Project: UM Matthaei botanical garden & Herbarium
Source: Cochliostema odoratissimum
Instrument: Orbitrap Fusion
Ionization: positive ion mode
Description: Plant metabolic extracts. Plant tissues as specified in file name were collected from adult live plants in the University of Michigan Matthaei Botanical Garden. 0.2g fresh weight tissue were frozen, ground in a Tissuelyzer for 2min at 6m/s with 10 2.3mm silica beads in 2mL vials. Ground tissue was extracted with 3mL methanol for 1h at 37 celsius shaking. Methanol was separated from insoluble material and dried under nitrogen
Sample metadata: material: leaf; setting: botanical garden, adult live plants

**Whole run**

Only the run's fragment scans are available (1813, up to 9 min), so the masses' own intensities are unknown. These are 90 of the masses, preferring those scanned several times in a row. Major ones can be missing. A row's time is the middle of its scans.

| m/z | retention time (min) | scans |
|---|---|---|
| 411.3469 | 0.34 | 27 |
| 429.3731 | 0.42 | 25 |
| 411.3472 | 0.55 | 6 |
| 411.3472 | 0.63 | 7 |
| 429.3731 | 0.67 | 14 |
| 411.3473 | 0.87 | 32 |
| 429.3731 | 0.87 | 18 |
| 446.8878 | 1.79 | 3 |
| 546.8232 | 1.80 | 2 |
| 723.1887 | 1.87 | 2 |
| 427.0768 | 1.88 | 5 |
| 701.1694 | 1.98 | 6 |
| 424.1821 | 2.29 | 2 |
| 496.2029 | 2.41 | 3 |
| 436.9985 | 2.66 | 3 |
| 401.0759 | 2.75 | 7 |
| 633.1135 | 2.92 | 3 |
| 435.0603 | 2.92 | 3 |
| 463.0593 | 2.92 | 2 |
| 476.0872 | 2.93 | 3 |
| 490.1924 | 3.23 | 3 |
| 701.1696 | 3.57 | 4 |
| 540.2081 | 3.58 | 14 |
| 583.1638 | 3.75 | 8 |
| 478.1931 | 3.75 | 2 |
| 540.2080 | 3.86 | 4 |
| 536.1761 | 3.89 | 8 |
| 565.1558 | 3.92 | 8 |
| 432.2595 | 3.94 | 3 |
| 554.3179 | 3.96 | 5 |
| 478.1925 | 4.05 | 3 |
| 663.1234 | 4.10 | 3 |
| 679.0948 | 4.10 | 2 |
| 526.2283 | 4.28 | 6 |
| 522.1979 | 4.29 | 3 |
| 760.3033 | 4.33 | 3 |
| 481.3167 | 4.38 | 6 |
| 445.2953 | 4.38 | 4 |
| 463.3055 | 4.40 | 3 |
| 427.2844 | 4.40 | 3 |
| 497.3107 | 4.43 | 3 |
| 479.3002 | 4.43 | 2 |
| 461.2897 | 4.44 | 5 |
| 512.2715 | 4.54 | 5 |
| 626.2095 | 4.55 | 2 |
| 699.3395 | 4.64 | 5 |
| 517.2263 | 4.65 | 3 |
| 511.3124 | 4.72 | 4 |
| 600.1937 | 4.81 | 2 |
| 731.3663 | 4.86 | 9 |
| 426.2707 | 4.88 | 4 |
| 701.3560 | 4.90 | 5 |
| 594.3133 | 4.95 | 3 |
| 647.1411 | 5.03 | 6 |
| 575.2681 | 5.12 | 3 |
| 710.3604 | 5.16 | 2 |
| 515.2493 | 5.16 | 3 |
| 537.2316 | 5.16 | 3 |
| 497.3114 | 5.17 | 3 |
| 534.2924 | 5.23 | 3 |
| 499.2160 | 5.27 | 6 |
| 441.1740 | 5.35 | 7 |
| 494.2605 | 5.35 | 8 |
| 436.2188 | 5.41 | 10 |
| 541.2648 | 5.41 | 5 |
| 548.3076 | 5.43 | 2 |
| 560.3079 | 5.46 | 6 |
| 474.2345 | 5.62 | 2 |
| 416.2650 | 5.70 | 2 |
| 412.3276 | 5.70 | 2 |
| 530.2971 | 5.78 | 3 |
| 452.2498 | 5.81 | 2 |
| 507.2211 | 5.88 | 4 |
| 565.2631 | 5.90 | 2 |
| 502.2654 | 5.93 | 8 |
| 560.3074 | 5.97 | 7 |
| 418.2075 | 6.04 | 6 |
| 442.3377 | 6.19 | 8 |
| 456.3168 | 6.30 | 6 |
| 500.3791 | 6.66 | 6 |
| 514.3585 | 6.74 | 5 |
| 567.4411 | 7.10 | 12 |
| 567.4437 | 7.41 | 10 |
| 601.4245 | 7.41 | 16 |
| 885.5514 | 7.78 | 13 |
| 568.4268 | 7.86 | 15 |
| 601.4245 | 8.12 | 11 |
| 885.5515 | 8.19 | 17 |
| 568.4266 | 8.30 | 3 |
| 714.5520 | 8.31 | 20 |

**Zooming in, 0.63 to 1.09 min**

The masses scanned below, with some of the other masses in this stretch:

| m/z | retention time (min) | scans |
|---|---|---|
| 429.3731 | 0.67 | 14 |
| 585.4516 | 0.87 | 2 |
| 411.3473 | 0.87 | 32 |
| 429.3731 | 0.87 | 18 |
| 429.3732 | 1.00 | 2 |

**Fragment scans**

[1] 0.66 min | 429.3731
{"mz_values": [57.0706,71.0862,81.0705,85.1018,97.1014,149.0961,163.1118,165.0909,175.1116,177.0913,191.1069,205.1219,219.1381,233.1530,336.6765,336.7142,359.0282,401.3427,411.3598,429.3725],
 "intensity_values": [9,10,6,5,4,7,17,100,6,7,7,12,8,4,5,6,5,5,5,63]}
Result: The ion is C29H49O2+. Estimated probability 0.99. Class: Prenol lipids.
Peak formulas, by exact mass:
  m/z 57.0706 C4H9+
  m/z 71.0862 C5H11+
  m/z 81.0705 C6H9+
  m/z 85.1018 C6H13+
  m/z 97.1014 C7H13+
  m/z 149.0961 C10H13O+
  m/z 163.1118 C11H15O+
  m/z 165.0909 C10H13O2+
  m/z 175.1116 C12H15O+
  m/z 177.0913 C11H13O2+
  m/z 191.1069 C12H15O2+
  m/z 205.1219 C13H17O2+
  m/z 219.1381 C14H19O2+
  m/z 233.1530 C15H21O2+
  m/z 401.3427 C27H45O2+ loss of C2H4
  m/z 429.3725 precursor

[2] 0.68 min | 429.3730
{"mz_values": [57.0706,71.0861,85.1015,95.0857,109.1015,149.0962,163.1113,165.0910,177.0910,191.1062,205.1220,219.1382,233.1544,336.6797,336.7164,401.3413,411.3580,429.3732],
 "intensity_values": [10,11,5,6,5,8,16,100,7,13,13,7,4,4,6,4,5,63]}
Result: The ion is C29H49O2+. Estimated probability 0.99. Class: Prenol lipids.
Peak formulas, by exact mass:
  m/z 57.0706 C4H9+
  m/z 71.0861 C5H11+
  m/z 85.1015 C6H13+
  m/z 95.0857 C7H11+
  m/z 109.1015 C8H13+
  m/z 149.0962 C10H13O+
  m/z 163.1113 C11H15O+
  m/z 165.0910 C10H13O2+
  m/z 177.0910 C11H13O2+
  m/z 191.1062 C12H15O2+
  m/z 205.1220 C13H17O2+
  m/z 219.1382 C14H19O2+
  m/z 233.1544 C15H21O2+
  m/z 401.3413 C27H45O2+ loss of C2H4
  m/z 429.3732 precursor
Candidates, with the chance of each:
  Cc1c(C)c2c(c(C)c1O)C=CC(C)(CCCC(C)CCCC(C)CCCC(C)C)O2 as [M+H]+ 12%
  Tocopherylquinone, CC1=C(C)C(=O)C(CCC(C)(O)CCCC(C)CCCC(C)CCCC(C)C)=C(C)C1=O as [M+H-H2O]+ 9%
  Cc1c(C)c2c(c(C)c1O)CCC(C)(CCCC(C)CCCC(C)CCCC(C)(C)O)O2 as [M+H-H2O]+ 4%
  13-hydroxy-alpha-tocopherol, Cc1c(C)c2c(c(C)c1O)CCC(C)(CCCC(C)CCCC(C)CCCC(C)CO)O2 as [M+H-H2O]+ 3%
  other 72%

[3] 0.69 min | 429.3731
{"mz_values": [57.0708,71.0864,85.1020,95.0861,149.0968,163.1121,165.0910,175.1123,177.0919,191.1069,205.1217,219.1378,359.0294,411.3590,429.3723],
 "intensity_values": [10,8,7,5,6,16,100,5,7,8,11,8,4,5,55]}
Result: The ion is C29H49O2+. Estimated probability 0.99. Class: Prenol lipids.
Peak formulas, by exact mass:
  m/z 57.0708 C4H9+
  m/z 71.0864 C5H11+
  m/z 85.1020 C6H13+
  m/z 95.0861 C7H11+
  m/z 149.0968 C10H13O+
  m/z 163.1121 C11H15O+
  m/z 165.0910 C10H13O2+
  m/z 175.1123 C12H15O+
  m/z 177.0919 C11H13O2+
  m/z 191.1069 C12H15O2+
  m/z 205.1217 C13H17O2+
  m/z 219.1378 C14H19O2+
  m/z 429.3723 precursor

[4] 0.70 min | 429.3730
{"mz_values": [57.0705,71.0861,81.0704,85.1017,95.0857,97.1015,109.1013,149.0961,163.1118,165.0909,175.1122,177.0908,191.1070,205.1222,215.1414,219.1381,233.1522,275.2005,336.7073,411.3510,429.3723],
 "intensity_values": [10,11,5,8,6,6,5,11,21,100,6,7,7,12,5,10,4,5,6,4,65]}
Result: The ion is C29H49O2+. Estimated probability 0.99. Class: Prenol lipids.
Peak formulas, by exact mass:
  m/z 57.0705 C4H9+
  m/z 71.0861 C5H11+
  m/z 81.0704 C6H9+
  m/z 85.1017 C6H13+
  m/z 95.0857 C7H11+
  m/z 97.1015 C7H13+
  m/z 109.1013 C8H13+
  m/z 149.0961 C10H13O+
  m/z 163.1118 C11H15O+
  m/z 165.0909 C10H13O2+
  m/z 175.1122 C12H15O+
  m/z 177.0908 C11H13O2+
  m/z 191.1070 C12H15O2+
  m/z 205.1222 C13H17O2+
  m/z 219.1381 C14H19O2+
  m/z 275.2005 C18H27O2+
  m/z 429.3723 precursor
Candidates, with the chance of each:
  Cc1c(C)c2c(c(C)c1O)C=CC(C)(CCCC(C)CCCC(C)CCCC(C)C)O2 as [M+H]+ 12%
  Tocopherylquinone, CC1=C(C)C(=O)C(CCC(C)(O)CCCC(C)CCCC(C)CCCC(C)C)=C(C)C1=O as [M+H-H2O]+ 9%
  Cc1c(C)c2c(c(C)c1O)CCC(C)(CCCC(C)CCCC(C)CCCC(C)(C)O)O2 as [M+H-H2O]+ 4%
  13-hydroxy-alpha-tocopherol, Cc1c(C)c2c(c(C)c1O)CCC(C)(CCCC(C)CCCC(C)CCCC(C)CO)O2 as [M+H-H2O]+ 3%
  other 72%

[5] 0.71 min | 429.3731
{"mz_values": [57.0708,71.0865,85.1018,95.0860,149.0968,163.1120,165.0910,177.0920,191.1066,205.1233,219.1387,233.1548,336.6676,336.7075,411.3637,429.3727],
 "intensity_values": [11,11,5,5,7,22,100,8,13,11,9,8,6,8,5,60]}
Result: The ion is C29H49O2+. Estimated probability 0.99. Class: Prenol lipids.
Peak formulas, by exact mass:
  m/z 57.0708 C4H9+
  m/z 71.0865 C5H11+
  m/z 85.1018 C6H13+
  m/z 95.0860 C7H11+
  m/z 149.0968 C10H13O+
  m/z 163.1120 C11H15O+
  m/z 165.0910 C10H13O2+
  m/z 177.0920 C11H13O2+
  m/z 191.1066 C12H15O2+
  m/z 205.1233 C13H17O2+
  m/z 219.1387 C14H19O2+
  m/z 233.1548 C15H21O2+
  m/z 411.3637 C29H47O+ loss of H2O
  m/z 429.3727 precursor

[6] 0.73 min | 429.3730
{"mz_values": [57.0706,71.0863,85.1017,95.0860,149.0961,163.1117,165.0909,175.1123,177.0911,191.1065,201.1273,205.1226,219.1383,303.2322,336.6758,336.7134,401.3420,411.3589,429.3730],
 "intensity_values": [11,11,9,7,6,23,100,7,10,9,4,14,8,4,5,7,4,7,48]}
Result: The ion is C29H49O2+. Estimated probability 0.99. Class: Prenol lipids.
Peak formulas, by exact mass:
  m/z 57.0706 C4H9+
  m/z 71.0863 C5H11+
  m/z 85.1017 C6H13+
  m/z 95.0860 C7H11+
  m/z 149.0961 C10H13O+
  m/z 163.1117 C11H15O+
  m/z 165.0909 C10H13O2+
  m/z 175.1123 C12H15O+
  m/z 177.0911 C11H13O2+
  m/z 191.1065 C12H15O2+
  m/z 201.1273 C14H17O+
  m/z 205.1226 C13H17O2+
  m/z 219.1383 C14H19O2+
  m/z 303.2322 C20H31O2+
  m/z 401.3420 C27H45O2+ loss of C2H4
  m/z 429.3730 precursor

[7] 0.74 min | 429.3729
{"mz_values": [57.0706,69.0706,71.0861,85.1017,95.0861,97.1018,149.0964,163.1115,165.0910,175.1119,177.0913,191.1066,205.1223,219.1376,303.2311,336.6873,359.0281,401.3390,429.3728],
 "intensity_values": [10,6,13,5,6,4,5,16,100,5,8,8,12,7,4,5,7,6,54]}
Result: The ion is C29H49O2+. Estimated probability 0.99. Class: Prenol lipids.
Peak formulas, by exact mass:
  m/z 57.0706 C4H9+
  m/z 69.0706 C5H9+
  m/z 71.0861 C5H11+
  m/z 85.1017 C6H13+
  m/z 95.0861 C7H11+
  m/z 97.1018 C7H13+
  m/z 149.0964 C10H13O+
  m/z 163.1115 C11H15O+
  m/z 165.0910 C10H13O2+
  m/z 175.1119 C12H15O+
  m/z 177.0913 C11H13O2+
  m/z 191.1066 C12H15O2+
  m/z 205.1223 C13H17O2+
  m/z 219.1376 C14H19O2+
  m/z 303.2311 C20H31O2+
  m/z 429.3728 precursor
Candidates, with the chance of each:
  Cc1c(C)c2c(c(C)c1O)C=CC(C)(CCCC(C)CCCC(C)CCCC(C)C)O2 as [M+H]+ 12%
  Tocopherylquinone, CC1=C(C)C(=O)C(CCC(C)(O)CCCC(C)CCCC(C)CCCC(C)C)=C(C)C1=O as [M+H-H2O]+ 9%
  Cc1c(C)c2c(c(C)c1O)CCC(C)(CCCC(C)CCCC(C)CCCC(C)(C)O)O2 as [M+H-H2O]+ 4%
  13-hydroxy-alpha-tocopherol, Cc1c(C)c2c(c(C)c1O)CCC(C)(CCCC(C)CCCC(C)CCCC(C)CO)O2 as [M+H-H2O]+ 3%
  other 72%

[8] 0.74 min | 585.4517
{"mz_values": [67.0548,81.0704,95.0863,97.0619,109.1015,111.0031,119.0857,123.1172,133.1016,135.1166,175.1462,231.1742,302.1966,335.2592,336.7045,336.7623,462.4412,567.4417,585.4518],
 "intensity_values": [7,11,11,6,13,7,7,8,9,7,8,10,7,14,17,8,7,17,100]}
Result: Best ion formula, uncertain: C37H61O5+. Estimated probability 0.87.
Peak formulas, by exact mass:
  m/z 67.0548 C5H7+
  m/z 81.0704 C6H9+
  m/z 95.0863 C7H11+
  m/z 109.1015 C8H13+
  m/z 119.0857 C9H11+
  m/z 123.1172 C9H15+
  m/z 133.1016 C10H13+
  m/z 135.1166 C10H15+
  m/z 231.1742 C16H23O+
  m/z 335.2592 C21H35O3+
  m/z 567.4417 C37H59O4+ loss of H2O
  m/z 585.4518 precursor

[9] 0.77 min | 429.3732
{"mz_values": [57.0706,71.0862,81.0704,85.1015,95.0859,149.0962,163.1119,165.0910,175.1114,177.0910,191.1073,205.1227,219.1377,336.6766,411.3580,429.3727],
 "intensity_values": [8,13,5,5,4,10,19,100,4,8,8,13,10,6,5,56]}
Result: The ion is C29H49O2+. Estimated probability 0.99. Class: Prenol lipids.
Peak formulas, by exact mass:
  m/z 57.0706 C4H9+
  m/z 71.0862 C5H11+
  m/z 81.0704 C6H9+
  m/z 85.1015 C6H13+
  m/z 95.0859 C7H11+
  m/z 149.0962 C10H13O+
  m/z 163.1119 C11H15O+
  m/z 165.0910 C10H13O2+
  m/z 175.1114 C12H15O+
  m/z 177.0910 C11H13O2+
  m/z 191.1073 C12H15O2+
  m/z 205.1227 C13H17O2+
  m/z 219.1377 C14H19O2+
  m/z 429.3727 precursor
Candidates, with the chance of each:
  Cc1c(C)c2c(c(C)c1O)C=CC(C)(CCCC(C)CCCC(C)CCCC(C)C)O2 as [M+H]+ 12%
  Tocopherylquinone, CC1=C(C)C(=O)C(CCC(C)(O)CCCC(C)CCCC(C)CCCC(C)C)=C(C)C1=O as [M+H-H2O]+ 9%
  Cc1c(C)c2c(c(C)c1O)CCC(C)(CCCC(C)CCCC(C)CCCC(C)(C)O)O2 as [M+H-H2O]+ 4%
  13-hydroxy-alpha-tocopherol, Cc1c(C)c2c(c(C)c1O)CCC(C)(CCCC(C)CCCC(C)CCCC(C)CO)O2 as [M+H-H2O]+ 3%
  other 72%

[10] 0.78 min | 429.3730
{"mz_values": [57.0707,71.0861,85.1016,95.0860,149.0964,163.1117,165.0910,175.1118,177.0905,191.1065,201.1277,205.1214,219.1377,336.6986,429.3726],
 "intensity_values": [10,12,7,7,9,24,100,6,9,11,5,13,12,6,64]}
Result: The ion is C29H49O2+. Estimated probability 0.99. Class: Prenol lipids.
Peak formulas, by exact mass:
  m/z 57.0707 C4H9+
  m/z 71.0861 C5H11+
  m/z 85.1016 C6H13+
  m/z 95.0860 C7H11+
  m/z 149.0964 C10H13O+
  m/z 163.1117 C11H15O+
  m/z 165.0910 C10H13O2+
  m/z 175.1118 C12H15O+
  m/z 177.0905 C11H13O2+
  m/z 191.1065 C12H15O2+
  m/z 201.1277 C14H17O+
  m/z 205.1214 C13H17O2+
  m/z 219.1377 C14H19O2+
  m/z 429.3726 precursor
Candidates, with the chance of each:
  Cc1c(C)c2c(c(C)c1O)C=CC(C)(CCCC(C)CCCC(C)CCCC(C)C)O2 as [M+H]+ 12%
  Tocopherylquinone, CC1=C(C)C(=O)C(CCC(C)(O)CCCC(C)CCCC(C)CCCC(C)C)=C(C)C1=O as [M+H-H2O]+ 9%
  Cc1c(C)c2c(c(C)c1O)CCC(C)(CCCC(C)CCCC(C)CCCC(C)(C)O)O2 as [M+H-H2O]+ 4%
  13-hydroxy-alpha-tocopherol, Cc1c(C)c2c(c(C)c1O)CCC(C)(CCCC(C)CCCC(C)CCCC(C)CO)O2 as [M+H-H2O]+ 3%
  other 72%

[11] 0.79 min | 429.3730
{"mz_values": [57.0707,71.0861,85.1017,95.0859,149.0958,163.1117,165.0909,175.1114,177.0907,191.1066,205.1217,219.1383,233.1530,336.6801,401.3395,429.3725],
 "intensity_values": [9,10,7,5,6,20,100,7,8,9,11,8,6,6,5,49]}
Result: The ion is C29H49O2+. Estimated probability 0.99. Class: Prenol lipids.
Peak formulas, by exact mass:
  m/z 57.0707 C4H9+
  m/z 71.0861 C5H11+
  m/z 85.1017 C6H13+
  m/z 95.0859 C7H11+
  m/z 149.0958 C10H13O+
  m/z 163.1117 C11H15O+
  m/z 165.0909 C10H13O2+
  m/z 175.1114 C12H15O+
  m/z 177.0907 C11H13O2+
  m/z 191.1066 C12H15O2+
  m/z 205.1217 C13H17O2+
  m/z 219.1383 C14H19O2+
  m/z 233.1530 C15H21O2+
  m/z 429.3725 precursor
Candidates, with the chance of each:
  Cc1c(C)c2c(c(C)c1O)C=CC(C)(CCCC(C)CCCC(C)CCCC(C)C)O2 as [M+H]+ 12%
  Tocopherylquinone, CC1=C(C)C(=O)C(CCC(C)(O)CCCC(C)CCCC(C)CCCC(C)C)=C(C)C1=O as [M+H-H2O]+ 9%
  Cc1c(C)c2c(c(C)c1O)CCC(C)(CCCC(C)CCCC(C)CCCC(C)(C)O)O2 as [M+H-H2O]+ 4%
  13-hydroxy-alpha-tocopherol, Cc1c(C)c2c(c(C)c1O)CCC(C)(CCCC(C)CCCC(C)CCCC(C)CO)O2 as [M+H-H2O]+ 3%
  other 72%

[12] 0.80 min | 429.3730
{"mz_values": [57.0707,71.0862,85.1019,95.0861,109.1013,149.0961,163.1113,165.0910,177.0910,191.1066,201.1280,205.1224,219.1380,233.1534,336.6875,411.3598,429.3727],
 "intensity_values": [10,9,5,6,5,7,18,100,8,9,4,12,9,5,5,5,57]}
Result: The ion is C29H49O2+. Estimated probability 0.99. Class: Prenol lipids.
Peak formulas, by exact mass:
  m/z 57.0707 C4H9+
  m/z 71.0862 C5H11+
  m/z 85.1019 C6H13+
  m/z 95.0861 C7H11+
  m/z 109.1013 C8H13+
  m/z 149.0961 C10H13O+
  m/z 163.1113 C11H15O+
  m/z 165.0910 C10H13O2+
  m/z 177.0910 C11H13O2+
  m/z 191.1066 C12H15O2+
  m/z 201.1280 C14H17O+
  m/z 205.1224 C13H17O2+
  m/z 219.1380 C14H19O2+
  m/z 233.1534 C15H21O2+
  m/z 429.3727 precursor

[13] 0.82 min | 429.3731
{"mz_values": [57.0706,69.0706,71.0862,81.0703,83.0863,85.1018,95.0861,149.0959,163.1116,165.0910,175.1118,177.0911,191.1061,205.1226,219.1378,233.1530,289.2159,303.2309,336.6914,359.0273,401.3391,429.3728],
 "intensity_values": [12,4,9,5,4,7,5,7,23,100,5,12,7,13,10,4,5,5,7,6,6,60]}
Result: The ion is C29H49O2+. Estimated probability 0.99. Class: Prenol lipids.
Peak formulas, by exact mass:
  m/z 57.0706 C4H9+
  m/z 69.0706 C5H9+
  m/z 71.0862 C5H11+
  m/z 81.0703 C6H9+
  m/z 83.0863 C6H11+
  m/z 85.1018 C6H13+
  m/z 95.0861 C7H11+
  m/z 149.0959 C10H13O+
  m/z 163.1116 C11H15O+
  m/z 165.0910 C10H13O2+
  m/z 175.1118 C12H15O+
  m/z 177.0911 C11H13O2+
  m/z 191.1061 C12H15O2+
  m/z 205.1226 C13H17O2+
  m/z 219.1378 C14H19O2+
  m/z 233.1530 C15H21O2+
  m/z 289.2159 C19H29O2+
  m/z 303.2309 C20H31O2+
  m/z 429.3728 precursor
Candidates, with the chance of each:
  Cc1c(C)c2c(c(C)c1O)C=CC(C)(CCCC(C)CCCC(C)CCCC(C)C)O2 as [M+H]+ 12%
  Tocopherylquinone, CC1=C(C)C(=O)C(CCC(C)(O)CCCC(C)CCCC(C)CCCC(C)C)=C(C)C1=O as [M+H-H2O]+ 9%
  Cc1c(C)c2c(c(C)c1O)CCC(C)(CCCC(C)CCCC(C)CCCC(C)(C)O)O2 as [M+H-H2O]+ 4%
  13-hydroxy-alpha-tocopherol, Cc1c(C)c2c(c(C)c1O)CCC(C)(CCCC(C)CCCC(C)CCCC(C)CO)O2 as [M+H-H2O]+ 3%
  other 72%

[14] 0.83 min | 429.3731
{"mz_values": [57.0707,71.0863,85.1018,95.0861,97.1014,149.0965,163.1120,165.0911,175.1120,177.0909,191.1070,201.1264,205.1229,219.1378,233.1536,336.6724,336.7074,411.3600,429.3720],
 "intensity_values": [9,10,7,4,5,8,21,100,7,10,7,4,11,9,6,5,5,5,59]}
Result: The ion is C29H49O2+. Estimated probability 0.99. Class: Prenol lipids.
Peak formulas, by exact mass:
  m/z 57.0707 C4H9+
  m/z 71.0863 C5H11+
  m/z 85.1018 C6H13+
  m/z 95.0861 C7H11+
  m/z 97.1014 C7H13+
  m/z 149.0965 C10H13O+
  m/z 163.1120 C11H15O+
  m/z 165.0911 C10H13O2+
  m/z 175.1120 C12H15O+
  m/z 177.0909 C11H13O2+
  m/z 191.1070 C12H15O2+
  m/z 205.1229 C13H17O2+
  m/z 219.1378 C14H19O2+
  m/z 233.1536 C15H21O2+
  m/z 429.3720 precursor

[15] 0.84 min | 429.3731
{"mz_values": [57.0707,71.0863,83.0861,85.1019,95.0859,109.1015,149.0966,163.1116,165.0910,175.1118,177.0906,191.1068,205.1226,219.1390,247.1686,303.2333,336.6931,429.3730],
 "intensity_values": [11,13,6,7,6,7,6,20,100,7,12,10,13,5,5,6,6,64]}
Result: The ion is C29H49O2+. Estimated probability 0.99. Class: Prenol lipids.
Peak formulas, by exact mass:
  m/z 57.0707 C4H9+
  m/z 71.0863 C5H11+
  m/z 83.0861 C6H11+
  m/z 85.1019 C6H13+
  m/z 95.0859 C7H11+
  m/z 109.1015 C8H13+
  m/z 149.0966 C10H13O+
  m/z 163.1116 C11H15O+
  m/z 165.0910 C10H13O2+
  m/z 175.1118 C12H15O+
  m/z 177.0906 C11H13O2+
  m/z 191.1068 C12H15O2+
  m/z 205.1226 C13H17O2+
  m/z 219.1390 C14H19O2+
  m/z 247.1686 C16H23O2+
  m/z 303.2333 C20H31O2+
  m/z 429.3730 precursor
Candidates, with the chance of each:
  Cc1c(C)c2c(c(C)c1O)C=CC(C)(CCCC(C)CCCC(C)CCCC(C)C)O2 as [M+H]+ 12%
  Tocopherylquinone, CC1=C(C)C(=O)C(CCC(C)(O)CCCC(C)CCCC(C)CCCC(C)C)=C(C)C1=O as [M+H-H2O]+ 9%
  Cc1c(C)c2c(c(C)c1O)CCC(C)(CCCC(C)CCCC(C)CCCC(C)(C)O)O2 as [M+H-H2O]+ 4%
  13-hydroxy-alpha-tocopherol, Cc1c(C)c2c(c(C)c1O)CCC(C)(CCCC(C)CCCC(C)CCCC(C)CO)O2 as [M+H-H2O]+ 3%
  other 72%

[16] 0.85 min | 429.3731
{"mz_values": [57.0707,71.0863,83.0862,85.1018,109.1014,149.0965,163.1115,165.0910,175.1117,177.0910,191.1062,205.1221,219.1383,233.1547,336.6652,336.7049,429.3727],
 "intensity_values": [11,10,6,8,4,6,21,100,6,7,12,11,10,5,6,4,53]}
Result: The ion is C29H49O2+. Estimated probability 0.99. Class: Prenol lipids.
Peak formulas, by exact mass:
  m/z 57.0707 C4H9+
  m/z 71.0863 C5H11+
  m/z 83.0862 C6H11+
  m/z 85.1018 C6H13+
  m/z 109.1014 C8H13+
  m/z 149.0965 C10H13O+
  m/z 163.1115 C11H15O+
  m/z 165.0910 C10H13O2+
  m/z 175.1117 C12H15O+
  m/z 177.0910 C11H13O2+
  m/z 191.1062 C12H15O2+
  m/z 205.1221 C13H17O2+
  m/z 219.1383 C14H19O2+
  m/z 233.1547 C15H21O2+
  m/z 429.3727 precursor
Candidates, with the chance of each:
  Cc1c(C)c2c(c(C)c1O)C=CC(C)(CCCC(C)CCCC(C)CCCC(C)C)O2 as [M+H]+ 12%
  Tocopherylquinone, CC1=C(C)C(=O)C(CCC(C)(O)CCCC(C)CCCC(C)CCCC(C)C)=C(C)C1=O as [M+H-H2O]+ 9%
  Cc1c(C)c2c(c(C)c1O)CCC(C)(CCCC(C)CCCC(C)CCCC(C)(C)O)O2 as [M+H-H2O]+ 4%
  13-hydroxy-alpha-tocopherol, Cc1c(C)c2c(c(C)c1O)CCC(C)(CCCC(C)CCCC(C)CCCC(C)CO)O2 as [M+H-H2O]+ 3%
  other 72%

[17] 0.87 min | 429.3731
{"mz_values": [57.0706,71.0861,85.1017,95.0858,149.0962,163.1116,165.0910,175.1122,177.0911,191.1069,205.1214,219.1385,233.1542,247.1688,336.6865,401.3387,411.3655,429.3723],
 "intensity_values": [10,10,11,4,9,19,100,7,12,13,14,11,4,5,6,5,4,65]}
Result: The ion is C29H49O2+. Estimated probability 0.99. Class: Prenol lipids.
Peak formulas, by exact mass:
  m/z 57.0706 C4H9+
  m/z 71.0861 C5H11+
  m/z 85.1017 C6H13+
  m/z 95.0858 C7H11+
  m/z 149.0962 C10H13O+
  m/z 163.1116 C11H15O+
  m/z 165.0910 C10H13O2+
  m/z 175.1122 C12H15O+
  m/z 177.0911 C11H13O2+
  m/z 191.1069 C12H15O2+
  m/z 205.1214 C13H17O2+
  m/z 219.1385 C14H19O2+
  m/z 233.1542 C15H21O2+
  m/z 247.1688 C16H23O2+
  m/z 429.3723 precursor

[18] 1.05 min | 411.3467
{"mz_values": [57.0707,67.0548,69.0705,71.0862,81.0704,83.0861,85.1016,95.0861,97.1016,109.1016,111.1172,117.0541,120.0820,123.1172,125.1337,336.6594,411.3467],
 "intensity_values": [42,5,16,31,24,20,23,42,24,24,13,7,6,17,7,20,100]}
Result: Ion C25H47O4+; neutral C25H46O4, RDBE 3; structure open.
Peak formulas, by exact mass:
  m/z 57.0707 C4H9+
  m/z 67.0548 C5H7+
  m/z 69.0705 C5H9+
  m/z 71.0862 C5H11+
  m/z 81.0704 C6H9+
  m/z 83.0861 C6H11+
  m/z 85.1016 C6H13+
  m/z 95.0861 C7H11+
  m/z 97.1016 C7H13+
  m/z 109.1016 C8H13+
  m/z 111.1172 C8H15+
  m/z 117.0541 C5H9O3+
  m/z 123.1172 C9H15+
  m/z 411.3467 precursor

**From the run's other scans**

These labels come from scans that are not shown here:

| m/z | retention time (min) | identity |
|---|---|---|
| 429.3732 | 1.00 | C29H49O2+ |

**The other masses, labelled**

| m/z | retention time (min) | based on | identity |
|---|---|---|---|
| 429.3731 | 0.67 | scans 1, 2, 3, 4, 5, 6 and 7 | C29H49O2+ |
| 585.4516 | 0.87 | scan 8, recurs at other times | tentatively C37H61O5+ (perhaps background, or a peak's tail) |
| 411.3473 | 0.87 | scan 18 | C25H47O4+ |
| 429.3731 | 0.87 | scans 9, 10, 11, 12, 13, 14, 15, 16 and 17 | C29H49O2+ |